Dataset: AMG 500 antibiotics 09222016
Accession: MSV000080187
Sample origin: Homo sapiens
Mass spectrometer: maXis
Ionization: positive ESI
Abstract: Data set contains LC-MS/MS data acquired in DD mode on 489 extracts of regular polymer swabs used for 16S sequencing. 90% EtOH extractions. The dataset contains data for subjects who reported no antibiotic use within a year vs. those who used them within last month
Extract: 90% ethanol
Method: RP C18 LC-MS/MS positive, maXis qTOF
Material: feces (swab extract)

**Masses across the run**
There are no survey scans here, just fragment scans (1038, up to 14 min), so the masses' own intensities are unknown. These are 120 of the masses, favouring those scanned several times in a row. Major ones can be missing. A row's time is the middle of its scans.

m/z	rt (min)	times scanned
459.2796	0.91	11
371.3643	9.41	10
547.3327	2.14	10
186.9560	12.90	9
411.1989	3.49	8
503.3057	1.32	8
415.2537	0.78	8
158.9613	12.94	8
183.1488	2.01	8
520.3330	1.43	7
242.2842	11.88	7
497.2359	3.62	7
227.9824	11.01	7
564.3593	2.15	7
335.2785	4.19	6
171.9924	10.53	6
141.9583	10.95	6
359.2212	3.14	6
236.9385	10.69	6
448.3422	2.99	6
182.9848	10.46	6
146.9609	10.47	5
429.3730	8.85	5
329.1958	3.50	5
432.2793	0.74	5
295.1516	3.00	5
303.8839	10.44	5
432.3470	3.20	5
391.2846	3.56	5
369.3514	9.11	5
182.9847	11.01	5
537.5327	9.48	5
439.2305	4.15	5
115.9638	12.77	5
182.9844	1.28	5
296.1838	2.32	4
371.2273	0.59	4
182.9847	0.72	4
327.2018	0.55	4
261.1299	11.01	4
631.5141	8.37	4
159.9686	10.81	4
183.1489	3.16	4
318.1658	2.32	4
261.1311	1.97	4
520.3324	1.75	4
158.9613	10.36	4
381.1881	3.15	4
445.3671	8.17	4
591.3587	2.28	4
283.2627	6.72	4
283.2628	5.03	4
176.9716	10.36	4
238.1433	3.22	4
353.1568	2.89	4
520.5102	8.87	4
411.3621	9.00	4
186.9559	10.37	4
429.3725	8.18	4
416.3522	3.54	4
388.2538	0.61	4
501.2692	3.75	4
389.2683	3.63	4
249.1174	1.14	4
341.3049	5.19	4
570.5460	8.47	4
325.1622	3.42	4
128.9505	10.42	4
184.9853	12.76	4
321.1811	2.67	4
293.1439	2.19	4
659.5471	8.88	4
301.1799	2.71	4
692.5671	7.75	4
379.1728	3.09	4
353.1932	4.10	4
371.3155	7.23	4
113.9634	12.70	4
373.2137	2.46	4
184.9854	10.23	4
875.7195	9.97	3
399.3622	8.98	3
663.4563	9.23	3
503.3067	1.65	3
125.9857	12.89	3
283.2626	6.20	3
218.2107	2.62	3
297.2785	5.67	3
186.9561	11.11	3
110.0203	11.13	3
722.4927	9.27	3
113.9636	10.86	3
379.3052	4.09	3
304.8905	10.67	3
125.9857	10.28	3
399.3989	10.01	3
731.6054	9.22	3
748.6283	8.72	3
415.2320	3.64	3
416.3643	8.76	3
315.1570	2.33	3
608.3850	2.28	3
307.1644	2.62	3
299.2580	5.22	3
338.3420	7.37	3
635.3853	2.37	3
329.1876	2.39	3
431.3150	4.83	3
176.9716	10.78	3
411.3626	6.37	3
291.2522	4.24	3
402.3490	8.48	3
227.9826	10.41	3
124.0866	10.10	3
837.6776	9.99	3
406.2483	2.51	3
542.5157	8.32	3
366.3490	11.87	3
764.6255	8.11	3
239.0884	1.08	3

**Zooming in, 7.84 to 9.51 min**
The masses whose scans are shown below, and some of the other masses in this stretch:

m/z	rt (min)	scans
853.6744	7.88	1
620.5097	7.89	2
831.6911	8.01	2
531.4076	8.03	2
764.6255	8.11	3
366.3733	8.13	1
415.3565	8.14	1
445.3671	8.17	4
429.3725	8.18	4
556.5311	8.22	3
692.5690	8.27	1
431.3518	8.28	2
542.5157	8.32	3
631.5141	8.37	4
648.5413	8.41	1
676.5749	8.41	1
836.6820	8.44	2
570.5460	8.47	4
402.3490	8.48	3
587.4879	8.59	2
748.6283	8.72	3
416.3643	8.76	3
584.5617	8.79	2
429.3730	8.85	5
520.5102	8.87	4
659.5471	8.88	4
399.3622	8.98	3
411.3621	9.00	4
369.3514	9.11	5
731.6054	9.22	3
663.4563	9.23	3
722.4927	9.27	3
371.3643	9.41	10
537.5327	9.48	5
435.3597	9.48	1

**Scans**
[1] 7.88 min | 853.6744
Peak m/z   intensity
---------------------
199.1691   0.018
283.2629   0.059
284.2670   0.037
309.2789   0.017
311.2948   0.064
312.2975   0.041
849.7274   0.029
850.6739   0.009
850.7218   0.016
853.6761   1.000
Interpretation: [M+Na]+ of C48H94O10; a weak lead is CCCCCCCCCCCCCCCCCC(=O)OCCOCCOCCOCCOCCOCCOCCOC(=O)CCCCCCCCCCCCCCC or something close to it. Another ion of the same compound would help confirm this. Confidence 0.61.
Fragment ions:
199.1691 C12H23O2+
283.2629 C18H35O2+
309.2789 C20H37O2+
311.2948 C20H39O2+

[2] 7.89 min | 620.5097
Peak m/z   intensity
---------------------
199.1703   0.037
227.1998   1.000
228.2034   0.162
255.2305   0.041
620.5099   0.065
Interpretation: [M+NH4]+ of C34H66O8; a weak lead is CCCCCCCCCCCC(=O)OCCOCCOCCOCCOCCOC(=O)CCCCCCCCCCC or something close to it. Confidence 0.57.
Fragment ions:
227.1998 C14H27O2+
255.2305 C16H31O2+
620.5099 C34H70NO8+ precursor

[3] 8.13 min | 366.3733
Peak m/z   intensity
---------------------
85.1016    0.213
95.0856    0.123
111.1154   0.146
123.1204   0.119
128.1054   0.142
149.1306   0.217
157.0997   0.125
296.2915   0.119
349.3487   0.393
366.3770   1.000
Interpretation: Small ions: 95.0856 C7H11+, 85.1016 C6H13+.

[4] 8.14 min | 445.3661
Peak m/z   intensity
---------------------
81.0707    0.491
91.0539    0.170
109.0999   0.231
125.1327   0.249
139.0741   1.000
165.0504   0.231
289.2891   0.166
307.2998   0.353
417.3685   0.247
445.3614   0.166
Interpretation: The ion is C29H49O3+. This scan alone may not settle the call.

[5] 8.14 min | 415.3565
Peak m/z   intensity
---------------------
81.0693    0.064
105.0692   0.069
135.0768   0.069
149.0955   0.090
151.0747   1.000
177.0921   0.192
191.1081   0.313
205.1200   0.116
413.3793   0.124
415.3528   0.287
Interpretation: Tentative composition C28H47O2+. This scan alone may not settle the call. Confidence 0.85.
Fragment ions:
81.0693 C6H9+
105.0692 C8H9+
149.0955 C10H13O+
151.0747 C9H11O2+
415.3528 C28H47O2+ precursor
Possible structures for C28H46O2 [M+H]+ (probability):
11% CC(=CCCC1(C)CCc2cc(O)c(C)c(C)c2O1)CCCC(C)CCCC(C)C
11% CC(C)=CCCC(C)CCCC(C)CCCC1(C)CCc2cc(O)c(C)c(C)c2O1
11% CC(=CCCC(C)CCCC1(C)CCc2cc(O)c(C)c(C)c2O1)CCCC(C)C
6% CC(=CCCC(C)CCCC1(C)CCc2c(C)c(O)cc(C)c2O1)CCCC(C)C
5% dehydro-gamma-tocopherol, Cc1c(O)cc2c(c1C)OC(C)(CCCC(C)CCCC(C)CCCC(C)C)C=C2
56% none of these

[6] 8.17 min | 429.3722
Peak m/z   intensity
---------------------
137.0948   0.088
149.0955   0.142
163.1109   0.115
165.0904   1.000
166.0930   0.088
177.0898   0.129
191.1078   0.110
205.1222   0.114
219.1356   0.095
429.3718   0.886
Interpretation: C29H49O2+; most likely C29H48O2 as [M+H]+. No structure assigned. Confidence 0.71. Class: Prenol lipids.
Fragment ions:
149.0955 C10H13O+
163.1109 C11H15O+
165.0904 C10H13O2+
177.0898 C11H13O2+
191.1078 C12H15O2+
205.1222 C13H17O2+
429.3718 C29H49O2+ precursor

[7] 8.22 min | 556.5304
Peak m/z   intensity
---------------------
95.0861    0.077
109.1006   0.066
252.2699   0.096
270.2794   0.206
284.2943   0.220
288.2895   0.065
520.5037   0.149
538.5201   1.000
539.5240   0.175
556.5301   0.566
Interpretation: C34H70NO4+; most likely C34H69NO4 as [M+H]+. No structure assigned. Confidence 0.95. Class: Sphingolipids.
Fragment ions:
95.0861 C7H11+
109.1006 C8H13+
252.2699 C17H34N+
270.2794 C17H36NO+
284.2943 C18H38NO+
288.2895 C17H38NO2+
538.5201 C34H68NO3+ (H2O lost)
556.5301 C34H70NO4+ precursor

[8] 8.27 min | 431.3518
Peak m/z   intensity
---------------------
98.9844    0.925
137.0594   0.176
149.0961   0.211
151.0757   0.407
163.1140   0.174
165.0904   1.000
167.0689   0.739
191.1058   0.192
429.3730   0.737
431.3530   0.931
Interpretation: Tentative composition C28H47O3+. This scan alone may not settle the call.

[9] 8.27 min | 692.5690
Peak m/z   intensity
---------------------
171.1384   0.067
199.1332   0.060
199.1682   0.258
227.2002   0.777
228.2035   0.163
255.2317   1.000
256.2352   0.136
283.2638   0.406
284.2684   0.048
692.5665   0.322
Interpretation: C38H78NO9+; most likely C38H74O9 as [M+NH4]+. No structure assigned. Confidence 0.91.
Fragment ions:
171.1384 C10H19O2+
199.1332 C11H19O3+
199.1682 C12H23O2+
227.2002 C14H27O2+
255.2317 C16H31O2+
283.2638 C18H35O2+
692.5665 C38H78NO9+ precursor
Possible structures for C38H74O9 [M+NH4]+ (probability):
22% CCCCCCCCCCCCCC(=O)OCCOCCOCCOCCOCCOCCOC(=O)CCCCCCCCCCC (in silico)
78% none of these

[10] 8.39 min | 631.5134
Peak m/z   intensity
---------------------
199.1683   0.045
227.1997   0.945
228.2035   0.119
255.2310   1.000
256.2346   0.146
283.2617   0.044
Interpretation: Ranked ion formulas (unconfirmed): C36H71O8+, score 0.68. The first would be C36H70O8 as [M+H]+. Under C36H71O8+: peaks explained: 283.2617 C18H35O2+, 255.2310 C16H31O2+, 227.1997 C14H27O2+, 199.1683 C12H23O2+.

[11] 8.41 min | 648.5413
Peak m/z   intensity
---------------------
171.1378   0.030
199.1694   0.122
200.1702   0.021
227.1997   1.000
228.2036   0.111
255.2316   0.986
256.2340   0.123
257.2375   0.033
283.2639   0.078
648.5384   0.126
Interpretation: Ranked ion formulas (unconfirmed): C36H74NO8+, score 0.59. Under C36H74NO8+: fragments: 283.2639 C18H35O2+, 255.2316 C16H31O2+, 227.1997 C14H27O2+, 199.1694 C12H23O2+.

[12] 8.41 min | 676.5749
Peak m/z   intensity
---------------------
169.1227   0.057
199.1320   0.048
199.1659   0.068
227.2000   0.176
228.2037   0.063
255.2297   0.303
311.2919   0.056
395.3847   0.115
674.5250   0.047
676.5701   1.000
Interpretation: Small ions: 169.1227 C10H17O2+.

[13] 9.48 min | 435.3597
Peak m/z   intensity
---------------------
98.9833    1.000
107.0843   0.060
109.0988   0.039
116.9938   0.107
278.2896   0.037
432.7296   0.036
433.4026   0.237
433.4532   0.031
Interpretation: C24H52O4P+; most likely C24H51O4P as [M+H]+. No structure assigned. Confidence 0.93. Class: Organic phosphoric acids and derivatives.
Fragment ions:
98.9833 H4O4P+

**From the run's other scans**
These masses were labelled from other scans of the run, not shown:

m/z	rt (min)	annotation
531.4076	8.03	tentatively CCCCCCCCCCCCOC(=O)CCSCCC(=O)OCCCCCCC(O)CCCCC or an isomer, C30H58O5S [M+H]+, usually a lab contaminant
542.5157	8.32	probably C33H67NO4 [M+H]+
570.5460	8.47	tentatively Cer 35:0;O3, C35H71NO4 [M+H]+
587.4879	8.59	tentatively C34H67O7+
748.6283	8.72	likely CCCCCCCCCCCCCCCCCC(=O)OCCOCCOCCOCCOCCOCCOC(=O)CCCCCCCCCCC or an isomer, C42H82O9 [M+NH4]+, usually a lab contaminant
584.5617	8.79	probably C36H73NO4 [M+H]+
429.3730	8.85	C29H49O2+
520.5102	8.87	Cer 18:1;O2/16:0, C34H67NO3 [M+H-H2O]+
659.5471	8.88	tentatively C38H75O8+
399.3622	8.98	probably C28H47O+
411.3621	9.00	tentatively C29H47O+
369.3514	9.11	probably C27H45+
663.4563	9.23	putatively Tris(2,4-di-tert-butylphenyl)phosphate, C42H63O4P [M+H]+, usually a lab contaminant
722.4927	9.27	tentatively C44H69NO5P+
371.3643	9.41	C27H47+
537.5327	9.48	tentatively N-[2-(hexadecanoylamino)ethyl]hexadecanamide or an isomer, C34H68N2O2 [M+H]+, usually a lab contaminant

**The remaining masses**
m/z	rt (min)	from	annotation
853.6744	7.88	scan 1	tentatively CCCCCCCCCCCCCCCCCC(=O)OCCOCCOCCOCCOCCOCCOCCOC(=O)CCCCCCCCCCCCCCC or an isomer, C48H94O10 [M+Na]+, usually a lab contaminant
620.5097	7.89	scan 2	tentatively CCCCCCCCCCCC(=O)OCCOCCOCCOCCOCCOC(=O)CCCCCCCCCCC or an isomer, C34H66O8 [M+NH4]+, usually a lab contaminant
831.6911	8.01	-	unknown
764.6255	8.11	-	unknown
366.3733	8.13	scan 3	unknown
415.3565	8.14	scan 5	tentatively C28H47O2+
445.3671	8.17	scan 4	probably C29H49O3+
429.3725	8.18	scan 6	probably C29H48O2 [M+H]+
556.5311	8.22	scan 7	probably C34H69NO4 [M+H]+
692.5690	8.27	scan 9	probably C38H74O9 [M+NH4]+
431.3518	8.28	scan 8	tentatively C28H47O3+
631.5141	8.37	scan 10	unknown
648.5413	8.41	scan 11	unknown
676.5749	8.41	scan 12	unknown
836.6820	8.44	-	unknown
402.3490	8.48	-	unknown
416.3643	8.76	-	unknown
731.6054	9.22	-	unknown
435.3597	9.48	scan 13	probably C24H51O4P [M+H]+